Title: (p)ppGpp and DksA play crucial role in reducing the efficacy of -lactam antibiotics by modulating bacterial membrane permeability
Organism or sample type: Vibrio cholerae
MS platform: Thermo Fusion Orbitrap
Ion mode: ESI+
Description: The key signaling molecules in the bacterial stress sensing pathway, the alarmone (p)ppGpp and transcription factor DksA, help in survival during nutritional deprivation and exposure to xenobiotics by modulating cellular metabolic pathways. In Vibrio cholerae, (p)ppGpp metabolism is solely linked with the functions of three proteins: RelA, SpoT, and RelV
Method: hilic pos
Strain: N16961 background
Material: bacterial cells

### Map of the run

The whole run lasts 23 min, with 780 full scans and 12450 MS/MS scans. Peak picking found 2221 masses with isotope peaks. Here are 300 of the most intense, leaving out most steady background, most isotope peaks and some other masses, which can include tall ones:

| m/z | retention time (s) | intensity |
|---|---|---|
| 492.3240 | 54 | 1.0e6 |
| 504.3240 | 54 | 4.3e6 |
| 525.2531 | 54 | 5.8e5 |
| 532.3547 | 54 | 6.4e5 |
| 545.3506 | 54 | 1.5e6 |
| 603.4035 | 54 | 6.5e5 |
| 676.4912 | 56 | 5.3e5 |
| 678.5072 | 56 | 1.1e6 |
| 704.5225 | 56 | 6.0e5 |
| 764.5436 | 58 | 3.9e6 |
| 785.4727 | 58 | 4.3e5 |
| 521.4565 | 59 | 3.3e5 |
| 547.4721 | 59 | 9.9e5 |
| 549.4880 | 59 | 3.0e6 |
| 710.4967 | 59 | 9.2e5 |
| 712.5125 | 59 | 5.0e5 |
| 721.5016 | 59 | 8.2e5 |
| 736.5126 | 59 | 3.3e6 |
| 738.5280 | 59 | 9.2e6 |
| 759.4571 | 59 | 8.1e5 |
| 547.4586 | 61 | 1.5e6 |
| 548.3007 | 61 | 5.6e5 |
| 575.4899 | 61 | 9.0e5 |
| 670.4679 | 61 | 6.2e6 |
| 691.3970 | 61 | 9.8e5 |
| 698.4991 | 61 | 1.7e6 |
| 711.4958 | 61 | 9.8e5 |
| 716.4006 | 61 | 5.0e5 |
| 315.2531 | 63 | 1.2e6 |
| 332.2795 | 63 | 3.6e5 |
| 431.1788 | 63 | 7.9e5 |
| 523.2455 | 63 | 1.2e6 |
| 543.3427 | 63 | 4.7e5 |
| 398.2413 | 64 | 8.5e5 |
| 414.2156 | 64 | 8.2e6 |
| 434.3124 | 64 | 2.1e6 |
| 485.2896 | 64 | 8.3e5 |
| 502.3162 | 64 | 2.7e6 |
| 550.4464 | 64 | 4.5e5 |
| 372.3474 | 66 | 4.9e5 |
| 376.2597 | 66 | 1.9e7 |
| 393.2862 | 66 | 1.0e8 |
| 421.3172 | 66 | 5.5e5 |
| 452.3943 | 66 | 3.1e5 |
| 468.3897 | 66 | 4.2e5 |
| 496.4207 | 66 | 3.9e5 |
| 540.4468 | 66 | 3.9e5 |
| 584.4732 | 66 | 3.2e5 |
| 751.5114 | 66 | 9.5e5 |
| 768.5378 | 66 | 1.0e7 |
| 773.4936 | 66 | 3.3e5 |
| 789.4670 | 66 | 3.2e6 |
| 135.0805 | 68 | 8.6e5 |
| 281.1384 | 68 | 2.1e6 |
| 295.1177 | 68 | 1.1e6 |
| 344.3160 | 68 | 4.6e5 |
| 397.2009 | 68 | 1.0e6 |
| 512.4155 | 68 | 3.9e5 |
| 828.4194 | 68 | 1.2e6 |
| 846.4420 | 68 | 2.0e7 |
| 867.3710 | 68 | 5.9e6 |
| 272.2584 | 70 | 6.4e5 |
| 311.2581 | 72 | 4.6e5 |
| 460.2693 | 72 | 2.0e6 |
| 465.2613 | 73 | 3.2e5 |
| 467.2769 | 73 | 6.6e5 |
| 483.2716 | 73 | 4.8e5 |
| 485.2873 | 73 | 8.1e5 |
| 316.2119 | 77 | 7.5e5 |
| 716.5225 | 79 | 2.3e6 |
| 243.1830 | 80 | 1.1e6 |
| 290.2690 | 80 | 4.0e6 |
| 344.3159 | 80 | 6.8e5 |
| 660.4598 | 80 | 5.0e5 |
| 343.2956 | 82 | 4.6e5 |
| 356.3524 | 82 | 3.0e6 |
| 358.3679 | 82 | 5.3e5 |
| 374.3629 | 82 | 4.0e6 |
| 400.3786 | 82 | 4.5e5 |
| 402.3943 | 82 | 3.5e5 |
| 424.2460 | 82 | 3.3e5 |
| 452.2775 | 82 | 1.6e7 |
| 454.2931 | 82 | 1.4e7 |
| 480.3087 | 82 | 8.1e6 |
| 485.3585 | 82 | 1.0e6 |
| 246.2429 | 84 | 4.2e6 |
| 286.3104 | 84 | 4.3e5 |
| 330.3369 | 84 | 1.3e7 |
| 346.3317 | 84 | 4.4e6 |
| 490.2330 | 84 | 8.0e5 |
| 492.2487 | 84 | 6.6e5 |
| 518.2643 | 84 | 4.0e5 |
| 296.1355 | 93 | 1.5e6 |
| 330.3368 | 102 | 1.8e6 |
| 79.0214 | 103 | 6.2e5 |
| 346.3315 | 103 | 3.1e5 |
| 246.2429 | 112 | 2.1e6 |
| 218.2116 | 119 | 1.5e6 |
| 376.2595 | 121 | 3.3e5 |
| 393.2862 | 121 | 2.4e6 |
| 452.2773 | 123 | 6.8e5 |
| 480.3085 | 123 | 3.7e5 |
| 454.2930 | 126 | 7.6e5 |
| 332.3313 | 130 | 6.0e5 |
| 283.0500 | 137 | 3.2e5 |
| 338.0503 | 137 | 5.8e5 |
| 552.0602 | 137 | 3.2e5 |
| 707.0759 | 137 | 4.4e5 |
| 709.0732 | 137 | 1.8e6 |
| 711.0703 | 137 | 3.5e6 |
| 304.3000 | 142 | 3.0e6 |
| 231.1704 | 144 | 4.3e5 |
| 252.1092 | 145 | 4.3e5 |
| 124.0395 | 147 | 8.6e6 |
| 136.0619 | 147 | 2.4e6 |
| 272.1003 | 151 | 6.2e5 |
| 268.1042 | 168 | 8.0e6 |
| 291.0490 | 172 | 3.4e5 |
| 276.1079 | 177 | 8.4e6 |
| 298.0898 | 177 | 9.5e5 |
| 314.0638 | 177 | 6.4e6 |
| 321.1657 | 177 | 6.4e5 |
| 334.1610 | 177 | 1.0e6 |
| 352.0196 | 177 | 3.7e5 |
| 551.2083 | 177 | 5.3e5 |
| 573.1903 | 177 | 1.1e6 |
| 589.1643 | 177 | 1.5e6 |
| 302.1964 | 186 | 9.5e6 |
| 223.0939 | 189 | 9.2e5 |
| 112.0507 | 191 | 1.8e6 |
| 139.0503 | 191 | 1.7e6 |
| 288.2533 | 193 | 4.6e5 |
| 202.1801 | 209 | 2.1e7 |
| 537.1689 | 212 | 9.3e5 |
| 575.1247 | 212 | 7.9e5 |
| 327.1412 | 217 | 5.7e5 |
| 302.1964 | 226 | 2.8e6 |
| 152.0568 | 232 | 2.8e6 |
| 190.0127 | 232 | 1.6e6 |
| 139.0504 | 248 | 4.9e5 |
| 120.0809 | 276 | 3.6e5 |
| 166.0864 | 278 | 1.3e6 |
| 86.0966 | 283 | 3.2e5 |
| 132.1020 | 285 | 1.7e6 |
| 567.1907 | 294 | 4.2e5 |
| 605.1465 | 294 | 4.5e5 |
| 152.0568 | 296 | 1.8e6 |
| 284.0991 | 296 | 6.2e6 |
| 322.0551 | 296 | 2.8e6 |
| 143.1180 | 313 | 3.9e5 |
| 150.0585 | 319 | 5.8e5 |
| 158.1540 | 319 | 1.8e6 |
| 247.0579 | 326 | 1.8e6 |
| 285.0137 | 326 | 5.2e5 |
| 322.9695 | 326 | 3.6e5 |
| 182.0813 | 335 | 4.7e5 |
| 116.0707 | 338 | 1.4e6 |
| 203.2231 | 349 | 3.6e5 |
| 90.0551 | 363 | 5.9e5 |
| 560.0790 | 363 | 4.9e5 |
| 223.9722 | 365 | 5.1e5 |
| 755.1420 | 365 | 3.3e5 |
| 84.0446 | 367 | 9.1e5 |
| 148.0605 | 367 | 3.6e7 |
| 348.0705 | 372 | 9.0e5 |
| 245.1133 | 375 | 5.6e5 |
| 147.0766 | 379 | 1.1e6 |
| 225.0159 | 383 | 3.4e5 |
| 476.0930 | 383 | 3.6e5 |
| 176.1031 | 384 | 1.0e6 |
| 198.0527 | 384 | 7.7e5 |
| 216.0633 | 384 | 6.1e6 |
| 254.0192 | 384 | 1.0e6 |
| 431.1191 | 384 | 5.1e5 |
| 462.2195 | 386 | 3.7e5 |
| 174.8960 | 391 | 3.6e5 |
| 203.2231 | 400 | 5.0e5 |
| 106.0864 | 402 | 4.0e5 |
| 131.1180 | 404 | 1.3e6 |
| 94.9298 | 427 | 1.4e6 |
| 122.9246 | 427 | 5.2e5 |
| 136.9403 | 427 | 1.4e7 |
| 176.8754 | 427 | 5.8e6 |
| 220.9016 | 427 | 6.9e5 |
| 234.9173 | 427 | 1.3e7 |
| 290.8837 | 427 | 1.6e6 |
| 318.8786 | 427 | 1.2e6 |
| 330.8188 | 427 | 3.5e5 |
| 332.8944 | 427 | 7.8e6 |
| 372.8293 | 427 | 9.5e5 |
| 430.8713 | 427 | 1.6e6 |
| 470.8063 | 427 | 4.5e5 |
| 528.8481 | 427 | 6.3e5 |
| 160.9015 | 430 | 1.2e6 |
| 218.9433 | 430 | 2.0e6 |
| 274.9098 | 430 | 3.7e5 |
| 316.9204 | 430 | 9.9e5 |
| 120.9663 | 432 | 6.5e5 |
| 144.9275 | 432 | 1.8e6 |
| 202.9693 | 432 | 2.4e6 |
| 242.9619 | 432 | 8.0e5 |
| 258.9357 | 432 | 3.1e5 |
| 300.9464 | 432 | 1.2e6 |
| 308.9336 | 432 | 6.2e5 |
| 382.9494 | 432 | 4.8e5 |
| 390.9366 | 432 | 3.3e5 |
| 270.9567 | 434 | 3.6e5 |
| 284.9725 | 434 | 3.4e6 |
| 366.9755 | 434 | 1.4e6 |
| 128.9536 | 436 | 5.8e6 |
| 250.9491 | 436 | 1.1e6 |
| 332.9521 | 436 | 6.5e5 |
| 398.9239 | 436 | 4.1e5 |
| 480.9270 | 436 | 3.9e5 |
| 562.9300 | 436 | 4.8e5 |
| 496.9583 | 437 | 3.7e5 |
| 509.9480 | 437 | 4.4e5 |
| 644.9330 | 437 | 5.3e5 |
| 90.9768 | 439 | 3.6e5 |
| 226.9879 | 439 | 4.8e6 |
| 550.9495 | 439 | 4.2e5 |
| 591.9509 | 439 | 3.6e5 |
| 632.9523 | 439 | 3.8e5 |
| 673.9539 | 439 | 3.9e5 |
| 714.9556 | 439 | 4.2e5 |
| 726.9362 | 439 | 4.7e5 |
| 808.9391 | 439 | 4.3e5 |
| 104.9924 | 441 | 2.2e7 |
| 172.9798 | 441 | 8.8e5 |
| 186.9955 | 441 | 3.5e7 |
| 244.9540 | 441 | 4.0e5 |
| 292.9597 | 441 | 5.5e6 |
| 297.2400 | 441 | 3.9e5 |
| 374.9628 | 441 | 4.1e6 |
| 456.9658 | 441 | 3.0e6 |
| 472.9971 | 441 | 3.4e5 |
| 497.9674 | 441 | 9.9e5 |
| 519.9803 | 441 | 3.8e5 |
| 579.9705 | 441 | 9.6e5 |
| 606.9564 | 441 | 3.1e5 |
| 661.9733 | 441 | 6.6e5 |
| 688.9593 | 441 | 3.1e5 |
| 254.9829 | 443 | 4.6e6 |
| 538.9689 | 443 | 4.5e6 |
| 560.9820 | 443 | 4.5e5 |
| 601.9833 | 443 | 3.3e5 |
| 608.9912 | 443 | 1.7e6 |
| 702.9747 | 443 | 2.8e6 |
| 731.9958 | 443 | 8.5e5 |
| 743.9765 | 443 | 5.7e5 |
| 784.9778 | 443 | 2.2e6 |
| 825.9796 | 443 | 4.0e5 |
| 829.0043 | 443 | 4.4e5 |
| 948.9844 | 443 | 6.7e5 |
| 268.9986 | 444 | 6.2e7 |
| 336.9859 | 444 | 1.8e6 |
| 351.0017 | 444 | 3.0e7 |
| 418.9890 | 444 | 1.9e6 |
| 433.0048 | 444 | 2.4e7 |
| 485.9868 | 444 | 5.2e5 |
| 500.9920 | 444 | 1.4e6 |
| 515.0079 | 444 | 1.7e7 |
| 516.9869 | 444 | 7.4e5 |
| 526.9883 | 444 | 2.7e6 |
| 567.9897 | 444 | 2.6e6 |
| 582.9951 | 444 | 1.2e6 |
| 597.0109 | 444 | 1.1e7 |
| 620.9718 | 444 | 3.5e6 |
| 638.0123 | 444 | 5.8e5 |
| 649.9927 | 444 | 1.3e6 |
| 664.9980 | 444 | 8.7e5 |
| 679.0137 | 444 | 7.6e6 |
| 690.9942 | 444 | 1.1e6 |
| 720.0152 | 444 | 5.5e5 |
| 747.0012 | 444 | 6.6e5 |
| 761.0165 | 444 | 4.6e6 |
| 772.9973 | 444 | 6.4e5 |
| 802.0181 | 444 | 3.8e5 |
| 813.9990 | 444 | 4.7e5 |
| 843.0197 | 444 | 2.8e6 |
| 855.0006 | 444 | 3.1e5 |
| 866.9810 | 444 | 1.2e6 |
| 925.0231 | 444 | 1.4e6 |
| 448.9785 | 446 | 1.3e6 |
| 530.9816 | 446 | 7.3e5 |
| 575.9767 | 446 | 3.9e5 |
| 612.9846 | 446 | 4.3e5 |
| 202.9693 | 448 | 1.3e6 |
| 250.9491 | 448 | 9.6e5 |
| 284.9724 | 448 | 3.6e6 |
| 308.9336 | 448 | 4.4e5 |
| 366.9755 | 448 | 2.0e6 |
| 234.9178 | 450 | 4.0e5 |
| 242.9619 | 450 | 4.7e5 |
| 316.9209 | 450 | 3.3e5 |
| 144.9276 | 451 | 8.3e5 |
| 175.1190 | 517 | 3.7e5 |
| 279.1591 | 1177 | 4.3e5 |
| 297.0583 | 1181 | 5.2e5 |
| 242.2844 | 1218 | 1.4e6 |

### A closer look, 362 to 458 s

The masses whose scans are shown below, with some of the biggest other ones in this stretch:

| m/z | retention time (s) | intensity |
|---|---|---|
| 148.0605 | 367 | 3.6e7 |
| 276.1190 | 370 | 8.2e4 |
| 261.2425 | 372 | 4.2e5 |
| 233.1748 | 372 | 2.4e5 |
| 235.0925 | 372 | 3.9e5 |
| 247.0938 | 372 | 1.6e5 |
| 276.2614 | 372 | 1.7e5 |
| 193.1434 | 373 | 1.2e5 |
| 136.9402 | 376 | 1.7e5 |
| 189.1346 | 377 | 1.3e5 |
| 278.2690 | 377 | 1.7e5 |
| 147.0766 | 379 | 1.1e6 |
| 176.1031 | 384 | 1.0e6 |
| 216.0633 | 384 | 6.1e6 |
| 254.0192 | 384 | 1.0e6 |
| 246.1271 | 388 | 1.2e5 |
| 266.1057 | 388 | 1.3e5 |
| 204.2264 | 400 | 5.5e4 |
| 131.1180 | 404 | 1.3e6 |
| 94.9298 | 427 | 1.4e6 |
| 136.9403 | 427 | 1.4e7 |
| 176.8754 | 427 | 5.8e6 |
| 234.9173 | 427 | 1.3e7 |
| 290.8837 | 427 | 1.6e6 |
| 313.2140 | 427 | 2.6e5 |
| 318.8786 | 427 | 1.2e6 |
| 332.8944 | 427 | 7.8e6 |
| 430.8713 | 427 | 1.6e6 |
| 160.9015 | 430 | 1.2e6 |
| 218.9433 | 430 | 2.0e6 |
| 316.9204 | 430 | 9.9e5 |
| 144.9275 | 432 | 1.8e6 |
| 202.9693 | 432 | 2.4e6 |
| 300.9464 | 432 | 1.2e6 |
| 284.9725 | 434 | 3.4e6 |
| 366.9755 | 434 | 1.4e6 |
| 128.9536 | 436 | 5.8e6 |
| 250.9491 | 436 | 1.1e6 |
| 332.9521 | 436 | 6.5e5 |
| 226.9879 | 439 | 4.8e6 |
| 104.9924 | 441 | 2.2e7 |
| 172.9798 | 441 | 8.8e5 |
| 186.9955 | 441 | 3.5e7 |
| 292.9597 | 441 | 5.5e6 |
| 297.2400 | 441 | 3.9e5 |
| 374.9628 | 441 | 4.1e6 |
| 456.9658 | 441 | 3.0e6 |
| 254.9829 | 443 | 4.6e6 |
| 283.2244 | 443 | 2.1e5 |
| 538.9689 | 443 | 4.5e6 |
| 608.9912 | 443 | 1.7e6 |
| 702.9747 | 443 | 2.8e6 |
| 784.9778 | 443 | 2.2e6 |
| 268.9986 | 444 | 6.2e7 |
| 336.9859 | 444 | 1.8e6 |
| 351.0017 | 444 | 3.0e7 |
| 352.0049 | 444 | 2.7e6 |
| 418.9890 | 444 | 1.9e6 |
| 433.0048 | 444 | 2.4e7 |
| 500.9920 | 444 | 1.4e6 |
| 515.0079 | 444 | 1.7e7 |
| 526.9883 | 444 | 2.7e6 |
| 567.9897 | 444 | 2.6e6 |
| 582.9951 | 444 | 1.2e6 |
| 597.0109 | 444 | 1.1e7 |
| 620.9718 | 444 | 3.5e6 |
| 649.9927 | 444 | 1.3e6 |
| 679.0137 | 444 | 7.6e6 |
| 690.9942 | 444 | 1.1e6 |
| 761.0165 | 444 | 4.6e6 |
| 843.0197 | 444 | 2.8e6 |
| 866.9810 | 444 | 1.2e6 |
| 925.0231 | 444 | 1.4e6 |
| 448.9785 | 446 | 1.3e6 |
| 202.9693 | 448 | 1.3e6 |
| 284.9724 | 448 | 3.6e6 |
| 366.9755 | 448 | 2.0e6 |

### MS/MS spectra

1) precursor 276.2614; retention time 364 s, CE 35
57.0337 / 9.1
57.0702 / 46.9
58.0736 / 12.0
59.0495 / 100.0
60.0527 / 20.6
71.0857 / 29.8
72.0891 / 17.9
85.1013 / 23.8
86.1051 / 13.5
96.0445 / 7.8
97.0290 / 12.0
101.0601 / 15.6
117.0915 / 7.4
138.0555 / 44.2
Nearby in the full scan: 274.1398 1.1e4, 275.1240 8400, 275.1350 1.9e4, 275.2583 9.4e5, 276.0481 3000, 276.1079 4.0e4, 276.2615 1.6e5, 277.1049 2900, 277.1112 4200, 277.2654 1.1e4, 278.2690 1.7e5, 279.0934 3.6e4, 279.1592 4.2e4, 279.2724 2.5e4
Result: Likely formula C16H34O3 ([M+H]+, ion C16H35O3+). The selected precursor is its M+1 isotope peak.

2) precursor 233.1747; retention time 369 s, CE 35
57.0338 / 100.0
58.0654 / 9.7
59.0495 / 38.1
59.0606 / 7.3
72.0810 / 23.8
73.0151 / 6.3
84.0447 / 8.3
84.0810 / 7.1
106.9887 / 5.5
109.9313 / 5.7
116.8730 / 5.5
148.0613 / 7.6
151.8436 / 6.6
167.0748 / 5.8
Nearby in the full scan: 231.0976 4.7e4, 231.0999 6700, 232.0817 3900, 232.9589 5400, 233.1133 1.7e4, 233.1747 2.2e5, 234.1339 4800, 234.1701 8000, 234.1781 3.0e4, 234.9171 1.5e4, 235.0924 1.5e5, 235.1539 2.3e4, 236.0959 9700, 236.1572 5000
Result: Ion formula C12H25O4+; adduct and structure open. This scan alone may not settle the call.
Peak formulas, by exact mass: m/z 57.0338 C3H5O+; m/z 59.0495 C3H7O+
Possible structures (probability): 3-[3-(3-prop-2-enoxypropoxy)propoxy]propan-1-ol, C=CCOCCCOCCCOCCCO as [M+H]+: 0.06; Tetrapropylene glycol, CC(O)COC(C)COC(C)COC(C)CO as [M+H-H2O]+: 0.06; CC=COC(C)COCC(C)OCC(C)O as [M+H]+ (in silico): 0.04; other: 0.84

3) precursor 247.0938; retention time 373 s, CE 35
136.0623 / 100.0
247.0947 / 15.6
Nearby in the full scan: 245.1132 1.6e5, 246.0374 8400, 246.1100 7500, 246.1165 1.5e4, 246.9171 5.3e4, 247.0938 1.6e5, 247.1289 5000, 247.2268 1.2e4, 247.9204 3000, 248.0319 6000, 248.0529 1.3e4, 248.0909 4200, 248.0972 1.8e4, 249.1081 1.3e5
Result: Ion formula C10H11N6O2+; adduct and structure open.
Peak formulas, by exact mass: m/z 136.0623 C5H6N5+; m/z 247.0947 precursor
Possible structures for C10H10N6O2 [M+H]+ (probability): Nc1ncnc2c1ncn2C1CCC(=O)NC1=O (in silico): 0.09; O=C1CCC(C(=O)Nc2ncnc3nc[nH]c23)N1 (in silico): 0.06; other: 0.85

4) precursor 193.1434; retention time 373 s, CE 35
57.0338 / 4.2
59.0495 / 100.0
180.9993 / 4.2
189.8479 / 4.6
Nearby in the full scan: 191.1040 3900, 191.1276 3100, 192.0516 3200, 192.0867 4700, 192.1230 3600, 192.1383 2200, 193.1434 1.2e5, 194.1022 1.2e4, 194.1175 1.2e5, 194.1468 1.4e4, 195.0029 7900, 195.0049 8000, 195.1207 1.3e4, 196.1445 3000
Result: Likely formula C9H20O4 ([M+H]+, ion C9H21O4+).
Peak formulas, by exact mass: m/z 57.0338 C3H5O+; m/z 59.0495 C3H7O+

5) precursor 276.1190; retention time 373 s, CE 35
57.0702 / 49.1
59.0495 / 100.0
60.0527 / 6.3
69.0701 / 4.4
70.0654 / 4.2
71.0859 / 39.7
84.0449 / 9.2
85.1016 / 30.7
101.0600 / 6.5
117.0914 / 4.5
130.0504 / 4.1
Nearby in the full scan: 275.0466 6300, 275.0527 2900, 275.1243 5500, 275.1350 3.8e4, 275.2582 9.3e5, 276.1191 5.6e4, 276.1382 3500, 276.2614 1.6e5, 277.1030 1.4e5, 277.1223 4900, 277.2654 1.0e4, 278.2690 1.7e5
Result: Ion formula C10H18N3O6+; adduct and structure open. This ion alone may not settle the call.
Peak formulas, by exact mass: m/z 57.0702 C4H9+; m/z 59.0495 C3H7O+; m/z 69.0701 C5H9+; m/z 70.0654 C4H8N+; m/z 71.0859 C5H11+; m/z 84.0449 C4H6NO+; m/z 85.1016 C6H13+; m/z 101.0600 C5H9O2+; m/z 117.0914 C6H13O2+; m/z 130.0504 C5H8NO3+

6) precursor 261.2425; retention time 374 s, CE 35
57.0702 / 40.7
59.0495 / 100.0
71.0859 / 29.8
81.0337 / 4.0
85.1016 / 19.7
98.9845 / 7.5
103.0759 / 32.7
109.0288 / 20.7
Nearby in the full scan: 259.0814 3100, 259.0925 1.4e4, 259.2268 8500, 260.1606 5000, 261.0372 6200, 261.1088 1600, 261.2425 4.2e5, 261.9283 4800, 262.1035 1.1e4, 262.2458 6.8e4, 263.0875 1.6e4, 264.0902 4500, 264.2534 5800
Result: Tentatively 1-[2-(2-methoxyethoxy)ethoxy]decane, CCCCCCCCCCOCCOCCOC or a related isomer (C15H32O3, [M+H]+).
Peak formulas, by exact mass: m/z 57.0702 C4H9+; m/z 59.0495 C3H7O+; m/z 71.0859 C5H11+; m/z 85.1016 C6H13+; m/z 103.0759 C5H11O2+

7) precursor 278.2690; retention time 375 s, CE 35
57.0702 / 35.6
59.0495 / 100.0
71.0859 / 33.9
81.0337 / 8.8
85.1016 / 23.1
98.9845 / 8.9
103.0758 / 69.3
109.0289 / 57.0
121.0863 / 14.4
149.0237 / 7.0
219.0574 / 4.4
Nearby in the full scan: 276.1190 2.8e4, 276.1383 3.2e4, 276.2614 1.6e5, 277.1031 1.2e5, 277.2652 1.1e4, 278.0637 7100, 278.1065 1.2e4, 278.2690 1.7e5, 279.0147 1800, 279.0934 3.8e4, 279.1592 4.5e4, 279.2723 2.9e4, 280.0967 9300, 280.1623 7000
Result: Tentatively 1-[2-(2-methoxyethoxy)ethoxy]decane, CCCCCCCCCCOCCOCCOC or a related isomer (C15H32O3, [M+NH4]+).
Peak formulas, by exact mass: m/z 57.0702 C4H9+; m/z 59.0495 C3H7O+; m/z 71.0859 C5H11+; m/z 85.1016 C6H13+; m/z 103.0758 C5H11O2+; m/z 121.0863 C5H13O3+

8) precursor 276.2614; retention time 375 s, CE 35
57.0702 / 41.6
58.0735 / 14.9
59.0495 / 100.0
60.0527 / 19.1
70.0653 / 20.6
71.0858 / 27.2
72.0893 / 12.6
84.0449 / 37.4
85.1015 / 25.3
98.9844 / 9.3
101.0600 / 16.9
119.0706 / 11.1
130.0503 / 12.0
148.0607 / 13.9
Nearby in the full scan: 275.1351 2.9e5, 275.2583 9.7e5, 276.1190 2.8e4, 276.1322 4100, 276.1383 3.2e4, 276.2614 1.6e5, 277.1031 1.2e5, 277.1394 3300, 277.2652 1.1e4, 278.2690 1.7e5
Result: No confident formula. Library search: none.

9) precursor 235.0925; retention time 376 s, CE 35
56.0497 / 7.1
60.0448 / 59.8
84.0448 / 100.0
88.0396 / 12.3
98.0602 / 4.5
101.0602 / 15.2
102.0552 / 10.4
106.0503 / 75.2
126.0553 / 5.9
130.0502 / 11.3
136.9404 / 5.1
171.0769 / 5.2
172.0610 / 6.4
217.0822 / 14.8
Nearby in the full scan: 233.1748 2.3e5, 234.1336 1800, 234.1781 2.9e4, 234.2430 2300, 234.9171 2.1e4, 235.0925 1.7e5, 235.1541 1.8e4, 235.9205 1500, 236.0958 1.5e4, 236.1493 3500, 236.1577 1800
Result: Tentatively H-glu-ser-oh, NC(CCC(=O)O)C(=O)NC(CO)C(=O)O or a related isomer (C8H14N2O6, [M+H]+). Likely class: Carboxylic acids and derivatives.
Peak formulas, by exact mass: m/z 56.0497 C3H6N+; m/z 60.0448 C2H6NO+; m/z 84.0448 C4H6NO+; m/z 88.0396 C3H6NO2+; m/z 98.0602 C5H8NO+; m/z 101.0602 C5H9O2+; m/z 102.0552 C4H8NO2+; m/z 106.0503 C3H8NO3+; m/z 126.0553 C6H8NO2+; m/z 130.0502 C5H8NO3+; m/z 171.0769 C7H11N2O3+ (CH2O2 + H2O lost); m/z 172.0610 C7H10NO4+ (CH5NO2 lost); m/z 217.0822 C8H13N2O5+ (H2O lost)

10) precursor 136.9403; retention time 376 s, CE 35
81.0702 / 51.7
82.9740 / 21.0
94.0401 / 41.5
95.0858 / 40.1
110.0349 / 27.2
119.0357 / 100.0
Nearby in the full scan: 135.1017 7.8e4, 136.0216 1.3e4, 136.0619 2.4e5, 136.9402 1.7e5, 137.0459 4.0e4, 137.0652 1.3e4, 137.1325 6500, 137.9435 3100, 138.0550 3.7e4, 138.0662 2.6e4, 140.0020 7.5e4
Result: No confident formula. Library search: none.

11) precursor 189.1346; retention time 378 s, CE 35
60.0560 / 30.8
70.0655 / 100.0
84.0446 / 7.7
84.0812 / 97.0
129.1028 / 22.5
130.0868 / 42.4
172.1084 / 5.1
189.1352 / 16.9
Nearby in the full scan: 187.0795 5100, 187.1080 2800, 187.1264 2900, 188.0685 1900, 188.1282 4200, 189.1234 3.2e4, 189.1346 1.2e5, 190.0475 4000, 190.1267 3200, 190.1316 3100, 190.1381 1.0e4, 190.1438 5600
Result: Ion formula C7H17N4O2+; adduct and structure open.
Peak formulas, by exact mass: m/z 70.0655 C4H8N+; m/z 84.0446 C4H6NO+; m/z 84.0812 C5H10N+; m/z 129.1028 C6H13N2O+ (CH4N2O lost); m/z 130.0868 C6H12NO2+ (CH5N3 lost); m/z 172.1084 C7H14N3O2+ (NH3 lost); m/z 189.1352 precursor

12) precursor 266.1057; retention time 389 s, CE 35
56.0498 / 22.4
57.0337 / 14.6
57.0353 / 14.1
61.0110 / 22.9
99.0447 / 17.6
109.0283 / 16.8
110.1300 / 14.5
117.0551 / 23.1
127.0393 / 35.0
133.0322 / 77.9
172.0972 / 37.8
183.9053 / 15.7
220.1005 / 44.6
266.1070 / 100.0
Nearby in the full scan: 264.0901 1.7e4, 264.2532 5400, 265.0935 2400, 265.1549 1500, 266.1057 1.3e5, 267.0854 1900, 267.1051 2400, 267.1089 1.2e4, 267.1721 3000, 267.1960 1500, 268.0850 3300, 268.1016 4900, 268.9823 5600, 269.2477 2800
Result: Likely formula C10H19NO5S ([M+H]+, ion C10H20NO5S+). Likely class: Carboxylic acids and derivatives.
Peak formulas, by exact mass: m/z 56.0498 C3H6N+; m/z 57.0337 C3H5O+; m/z 61.0110 C2H5S+; m/z 99.0447 C5H7O2+; m/z 109.0283 C6H5O2+; m/z 117.0551 C5H9O3+; m/z 127.0393 C6H7O3+; m/z 133.0322 C5H9O2S+; m/z 172.0972 C8H14NO3+ (C2H6O2S lost); m/z 220.1005 C9H18NO3S+ (CH2O2 lost); m/z 266.1070 precursor

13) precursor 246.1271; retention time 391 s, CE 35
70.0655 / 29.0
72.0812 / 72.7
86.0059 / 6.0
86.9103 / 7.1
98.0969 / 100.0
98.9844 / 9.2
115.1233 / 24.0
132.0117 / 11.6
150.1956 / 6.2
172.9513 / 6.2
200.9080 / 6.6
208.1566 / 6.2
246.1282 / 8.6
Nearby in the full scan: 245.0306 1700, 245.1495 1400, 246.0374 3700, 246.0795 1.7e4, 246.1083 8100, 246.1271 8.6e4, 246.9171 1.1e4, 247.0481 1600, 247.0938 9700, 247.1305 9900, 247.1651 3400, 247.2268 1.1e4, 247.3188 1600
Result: Ion formula probably C10H20N3O2S+.
Peak formulas, by exact mass: m/z 70.0655 C4H8N+; m/z 72.0812 C4H10N+; m/z 86.0059 C3H4NS+; m/z 98.0969 C6H12N+; m/z 115.1233 C6H15N2+; m/z 132.0117 C4H6NO2S+; m/z 246.1282 precursor

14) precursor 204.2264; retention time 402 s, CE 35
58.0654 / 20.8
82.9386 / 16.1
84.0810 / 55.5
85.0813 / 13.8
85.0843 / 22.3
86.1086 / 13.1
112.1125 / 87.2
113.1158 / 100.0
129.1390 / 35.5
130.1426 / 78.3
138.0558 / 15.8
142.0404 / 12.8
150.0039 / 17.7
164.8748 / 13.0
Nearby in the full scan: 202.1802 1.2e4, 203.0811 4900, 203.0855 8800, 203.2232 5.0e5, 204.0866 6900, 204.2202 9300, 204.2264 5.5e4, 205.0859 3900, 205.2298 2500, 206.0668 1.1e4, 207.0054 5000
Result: Ion formula C10H27N4+; adduct and structure open. The selected precursor is its M+1 isotope peak.

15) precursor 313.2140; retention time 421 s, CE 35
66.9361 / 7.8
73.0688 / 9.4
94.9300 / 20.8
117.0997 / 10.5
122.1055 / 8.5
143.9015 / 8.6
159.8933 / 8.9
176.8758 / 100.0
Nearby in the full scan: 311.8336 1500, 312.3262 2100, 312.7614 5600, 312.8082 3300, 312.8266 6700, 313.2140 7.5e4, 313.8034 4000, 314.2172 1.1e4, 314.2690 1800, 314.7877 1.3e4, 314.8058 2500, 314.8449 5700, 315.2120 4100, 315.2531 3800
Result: Ion formula C16H34KO3+; adduct and structure open. This ion alone may not settle the call. Much of the strong signal is not assigned to this ion.

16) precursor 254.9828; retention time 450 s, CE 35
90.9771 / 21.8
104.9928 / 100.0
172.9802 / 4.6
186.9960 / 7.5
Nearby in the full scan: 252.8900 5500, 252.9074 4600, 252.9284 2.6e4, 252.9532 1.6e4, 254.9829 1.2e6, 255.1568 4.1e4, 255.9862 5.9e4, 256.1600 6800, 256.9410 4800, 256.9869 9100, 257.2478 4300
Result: Probably not a sample metabolite as such: salt cluster ion, C5H7O6Na4+.

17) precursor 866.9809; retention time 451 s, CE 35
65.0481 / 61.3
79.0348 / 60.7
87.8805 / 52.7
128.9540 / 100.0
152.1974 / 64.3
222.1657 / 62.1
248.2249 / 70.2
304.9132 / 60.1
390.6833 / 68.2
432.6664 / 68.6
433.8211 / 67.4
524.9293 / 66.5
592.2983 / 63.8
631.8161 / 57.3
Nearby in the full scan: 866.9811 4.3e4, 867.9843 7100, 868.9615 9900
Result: Probably not a sample metabolite as such: salt cluster ion, C16H26N2O23Na11+. This scan alone may not settle the call.

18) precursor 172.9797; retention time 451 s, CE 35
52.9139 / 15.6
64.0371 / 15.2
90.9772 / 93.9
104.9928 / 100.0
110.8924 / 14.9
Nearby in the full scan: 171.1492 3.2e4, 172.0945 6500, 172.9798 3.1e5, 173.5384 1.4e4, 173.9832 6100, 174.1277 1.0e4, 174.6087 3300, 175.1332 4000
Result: Probably not a sample metabolite as such: salt cluster ion, C3H4O4Na3+. This scan alone may not settle the call.

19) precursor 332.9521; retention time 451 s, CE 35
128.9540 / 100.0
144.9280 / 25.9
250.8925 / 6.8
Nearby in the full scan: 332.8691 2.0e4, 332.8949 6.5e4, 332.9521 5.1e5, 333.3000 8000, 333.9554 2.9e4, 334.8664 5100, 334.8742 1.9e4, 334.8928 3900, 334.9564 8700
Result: Likely inorganic or metal-containing ion.

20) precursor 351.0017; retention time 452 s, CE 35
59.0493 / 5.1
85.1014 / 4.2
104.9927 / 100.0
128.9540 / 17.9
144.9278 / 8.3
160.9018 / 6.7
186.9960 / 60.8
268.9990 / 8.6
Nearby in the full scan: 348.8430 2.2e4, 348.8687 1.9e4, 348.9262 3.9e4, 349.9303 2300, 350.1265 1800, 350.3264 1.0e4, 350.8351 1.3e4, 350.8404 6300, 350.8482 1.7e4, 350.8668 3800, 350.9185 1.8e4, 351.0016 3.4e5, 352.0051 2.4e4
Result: Probably not a sample metabolite as such: salt cluster ion, C8H12O8Na5+.

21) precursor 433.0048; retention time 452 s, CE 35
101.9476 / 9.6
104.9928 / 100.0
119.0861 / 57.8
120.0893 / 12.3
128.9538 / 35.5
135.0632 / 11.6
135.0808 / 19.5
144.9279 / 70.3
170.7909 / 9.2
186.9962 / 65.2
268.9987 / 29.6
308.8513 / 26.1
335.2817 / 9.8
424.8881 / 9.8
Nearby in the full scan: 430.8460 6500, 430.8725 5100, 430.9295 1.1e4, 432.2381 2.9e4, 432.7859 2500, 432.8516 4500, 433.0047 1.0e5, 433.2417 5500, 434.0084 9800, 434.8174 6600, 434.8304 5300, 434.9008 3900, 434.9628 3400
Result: Probably not a sample metabolite as such: salt cluster ion, C10H15O10Na6+.

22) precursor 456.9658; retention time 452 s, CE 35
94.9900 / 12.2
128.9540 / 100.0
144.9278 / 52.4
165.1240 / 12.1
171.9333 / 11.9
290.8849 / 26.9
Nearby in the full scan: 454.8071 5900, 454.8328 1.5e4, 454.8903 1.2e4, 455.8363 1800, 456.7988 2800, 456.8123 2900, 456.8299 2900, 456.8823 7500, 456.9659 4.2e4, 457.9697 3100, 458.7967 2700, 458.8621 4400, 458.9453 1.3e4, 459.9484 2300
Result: Likely inorganic or metal-containing ion. This scan alone may not settle the call.

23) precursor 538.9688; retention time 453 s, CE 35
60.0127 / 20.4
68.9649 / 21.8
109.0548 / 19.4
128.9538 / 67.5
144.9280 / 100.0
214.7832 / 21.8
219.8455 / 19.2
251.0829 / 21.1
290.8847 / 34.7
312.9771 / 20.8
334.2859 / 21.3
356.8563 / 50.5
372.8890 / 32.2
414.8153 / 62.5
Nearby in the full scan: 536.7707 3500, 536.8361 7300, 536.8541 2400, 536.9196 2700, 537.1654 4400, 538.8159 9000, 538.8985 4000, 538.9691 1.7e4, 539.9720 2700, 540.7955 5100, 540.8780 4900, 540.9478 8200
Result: Likely inorganic or metal-containing ion.

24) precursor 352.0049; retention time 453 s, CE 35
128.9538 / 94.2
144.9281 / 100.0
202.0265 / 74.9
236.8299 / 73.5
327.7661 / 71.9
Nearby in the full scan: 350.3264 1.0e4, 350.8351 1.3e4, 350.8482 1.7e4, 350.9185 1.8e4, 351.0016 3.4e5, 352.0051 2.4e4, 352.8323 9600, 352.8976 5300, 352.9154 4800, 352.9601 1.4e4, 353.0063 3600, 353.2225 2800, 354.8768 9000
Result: Likely inorganic or metal-containing ion.

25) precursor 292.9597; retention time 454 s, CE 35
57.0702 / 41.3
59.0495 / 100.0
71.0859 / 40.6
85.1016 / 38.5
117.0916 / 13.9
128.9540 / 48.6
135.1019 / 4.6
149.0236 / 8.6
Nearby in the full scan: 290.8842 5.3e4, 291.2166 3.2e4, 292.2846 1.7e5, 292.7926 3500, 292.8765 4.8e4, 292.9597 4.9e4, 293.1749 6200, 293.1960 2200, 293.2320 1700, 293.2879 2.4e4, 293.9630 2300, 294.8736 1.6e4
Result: No confident formula. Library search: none. The spectrum may be mixed.

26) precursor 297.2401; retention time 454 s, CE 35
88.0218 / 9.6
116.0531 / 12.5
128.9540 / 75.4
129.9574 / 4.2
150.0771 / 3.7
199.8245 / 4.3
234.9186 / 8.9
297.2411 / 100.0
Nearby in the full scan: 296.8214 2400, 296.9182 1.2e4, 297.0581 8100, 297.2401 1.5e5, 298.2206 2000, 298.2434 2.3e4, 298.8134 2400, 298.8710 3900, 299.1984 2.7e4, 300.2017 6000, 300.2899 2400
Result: Ion formula C16H34NaO3+; adduct and structure open. This ion alone may not settle the call.

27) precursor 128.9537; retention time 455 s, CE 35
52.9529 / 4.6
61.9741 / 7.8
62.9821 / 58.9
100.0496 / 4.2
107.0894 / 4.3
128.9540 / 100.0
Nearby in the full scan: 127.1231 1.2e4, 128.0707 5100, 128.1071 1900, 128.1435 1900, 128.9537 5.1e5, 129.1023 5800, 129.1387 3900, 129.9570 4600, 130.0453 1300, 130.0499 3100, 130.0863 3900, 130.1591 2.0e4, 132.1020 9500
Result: Likely inorganic or metal-containing ion.

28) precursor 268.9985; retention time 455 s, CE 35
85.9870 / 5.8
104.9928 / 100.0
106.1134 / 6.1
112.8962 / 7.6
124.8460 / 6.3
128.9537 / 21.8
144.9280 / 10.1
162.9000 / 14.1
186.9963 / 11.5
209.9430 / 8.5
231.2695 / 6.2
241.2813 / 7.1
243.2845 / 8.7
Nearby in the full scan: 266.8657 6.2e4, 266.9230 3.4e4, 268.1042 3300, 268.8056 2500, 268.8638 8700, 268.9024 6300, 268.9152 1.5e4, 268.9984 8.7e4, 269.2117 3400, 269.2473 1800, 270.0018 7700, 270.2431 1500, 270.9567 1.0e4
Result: Probably not a sample metabolite as such: salt cluster ion, C6H9O6Na4+.

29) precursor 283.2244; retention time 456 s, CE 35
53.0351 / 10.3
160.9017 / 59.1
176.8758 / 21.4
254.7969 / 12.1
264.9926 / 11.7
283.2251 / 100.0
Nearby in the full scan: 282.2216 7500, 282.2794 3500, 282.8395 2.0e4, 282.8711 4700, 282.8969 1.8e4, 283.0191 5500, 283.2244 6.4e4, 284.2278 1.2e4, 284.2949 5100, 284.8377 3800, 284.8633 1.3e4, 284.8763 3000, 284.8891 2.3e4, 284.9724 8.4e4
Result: Ion formula probably C15H32NaO3+. This ion alone may not settle the call.

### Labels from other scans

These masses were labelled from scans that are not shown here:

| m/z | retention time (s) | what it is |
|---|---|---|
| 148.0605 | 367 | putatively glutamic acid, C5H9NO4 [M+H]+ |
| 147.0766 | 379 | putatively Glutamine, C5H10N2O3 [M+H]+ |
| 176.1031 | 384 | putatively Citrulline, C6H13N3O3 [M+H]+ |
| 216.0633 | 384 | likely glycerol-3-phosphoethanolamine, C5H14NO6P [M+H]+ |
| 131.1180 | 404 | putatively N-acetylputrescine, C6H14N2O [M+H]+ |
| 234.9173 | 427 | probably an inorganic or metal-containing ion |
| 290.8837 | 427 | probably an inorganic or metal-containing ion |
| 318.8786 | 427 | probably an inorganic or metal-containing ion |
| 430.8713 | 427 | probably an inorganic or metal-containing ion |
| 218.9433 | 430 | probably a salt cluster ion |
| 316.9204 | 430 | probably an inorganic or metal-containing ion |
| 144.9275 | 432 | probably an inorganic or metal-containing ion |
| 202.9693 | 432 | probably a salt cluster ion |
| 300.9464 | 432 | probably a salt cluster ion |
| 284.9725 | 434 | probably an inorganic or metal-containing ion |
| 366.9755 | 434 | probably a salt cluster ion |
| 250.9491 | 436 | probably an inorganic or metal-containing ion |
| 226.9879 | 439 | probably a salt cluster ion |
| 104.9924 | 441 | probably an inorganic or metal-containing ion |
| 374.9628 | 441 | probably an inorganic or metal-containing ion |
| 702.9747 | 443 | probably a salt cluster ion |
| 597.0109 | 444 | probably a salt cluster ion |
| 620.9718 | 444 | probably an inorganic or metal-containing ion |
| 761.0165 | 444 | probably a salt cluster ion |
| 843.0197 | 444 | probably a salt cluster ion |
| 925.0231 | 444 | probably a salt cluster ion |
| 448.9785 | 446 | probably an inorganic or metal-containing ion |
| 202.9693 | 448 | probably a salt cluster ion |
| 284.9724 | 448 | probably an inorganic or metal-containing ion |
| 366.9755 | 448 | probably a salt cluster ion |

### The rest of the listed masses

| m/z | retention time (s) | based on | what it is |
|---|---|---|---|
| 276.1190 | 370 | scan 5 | probably C10H18N3O6+ |
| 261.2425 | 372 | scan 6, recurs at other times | tentatively 1-[2-(2-methoxyethoxy)ethoxy]decane or an isomer, C15H32O3 [M+H]+, usually a lab contaminant (perhaps background, or a peak's tail) |
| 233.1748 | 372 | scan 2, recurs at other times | probably C12H25O4+ (perhaps background, or a peak's tail) |
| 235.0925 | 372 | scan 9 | tentatively H-glu-ser-oh or an isomer, C8H14N2O6 [M+H]+ |
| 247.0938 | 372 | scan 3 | C10H11N6O2+ |
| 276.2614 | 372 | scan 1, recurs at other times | perhaps an isotope peak of C16H35O3+ (perhaps background, or a peak's tail) |
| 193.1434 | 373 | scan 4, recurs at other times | probably C9H20O4 [M+H]+ (perhaps background, or a peak's tail) |
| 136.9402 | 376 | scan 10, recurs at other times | no label (perhaps background, or a peak's tail) |
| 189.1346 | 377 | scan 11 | C7H17N4O2+ |
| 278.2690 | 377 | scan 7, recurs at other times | tentatively 1-[2-(2-methoxyethoxy)ethoxy]decane or an isomer, C15H32O3 [M+NH4]+, usually a lab contaminant (perhaps background, or a peak's tail) |
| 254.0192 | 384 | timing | probably [M+K]+ of the molecule that gives 216.0633 (likely glycerol-3-phosphoethanolamine) |
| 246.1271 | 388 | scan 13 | tentatively C10H20N3O2S+ |
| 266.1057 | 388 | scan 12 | probably C10H19NO5S [M+H]+ |
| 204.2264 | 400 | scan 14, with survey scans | probably an isotope peak of 203.2231 |
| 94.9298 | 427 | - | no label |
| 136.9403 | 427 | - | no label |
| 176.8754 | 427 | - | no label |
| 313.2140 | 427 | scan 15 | probably C16H34KO3+ (the spectrum may be mixed) |
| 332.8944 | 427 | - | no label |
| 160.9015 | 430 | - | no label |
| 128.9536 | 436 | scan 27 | probably an inorganic or metal-containing ion |
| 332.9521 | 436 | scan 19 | probably an inorganic or metal-containing ion |
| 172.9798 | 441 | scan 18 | probably a salt cluster ion |
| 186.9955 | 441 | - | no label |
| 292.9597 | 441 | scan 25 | no label |
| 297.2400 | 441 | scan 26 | probably C16H34NaO3+ |
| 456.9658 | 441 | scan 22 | probably an inorganic or metal-containing ion |
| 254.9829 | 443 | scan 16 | probably a salt cluster ion |
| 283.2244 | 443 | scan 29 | tentatively C15H32NaO3+ |
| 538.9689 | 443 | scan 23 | probably an inorganic or metal-containing ion |
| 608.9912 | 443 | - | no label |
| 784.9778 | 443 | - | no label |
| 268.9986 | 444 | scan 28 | probably a salt cluster ion |
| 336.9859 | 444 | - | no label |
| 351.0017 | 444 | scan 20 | probably a salt cluster ion |
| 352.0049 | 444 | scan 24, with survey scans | probably an isotope peak of 351.0017 |
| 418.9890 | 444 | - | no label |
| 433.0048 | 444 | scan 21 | probably a salt cluster ion |
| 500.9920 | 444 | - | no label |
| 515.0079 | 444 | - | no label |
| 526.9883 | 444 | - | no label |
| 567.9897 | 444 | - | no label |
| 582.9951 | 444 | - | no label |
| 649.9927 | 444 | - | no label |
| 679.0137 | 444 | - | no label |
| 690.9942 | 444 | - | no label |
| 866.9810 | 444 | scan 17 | probably a salt cluster ion |

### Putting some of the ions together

- At 384 s, 2 masses probably come from one molecule, likely glycerol-3-phosphoethanolamine (C5H14NO6P): 216.0633 [M+H]+ and 254.0192 [M+K]+.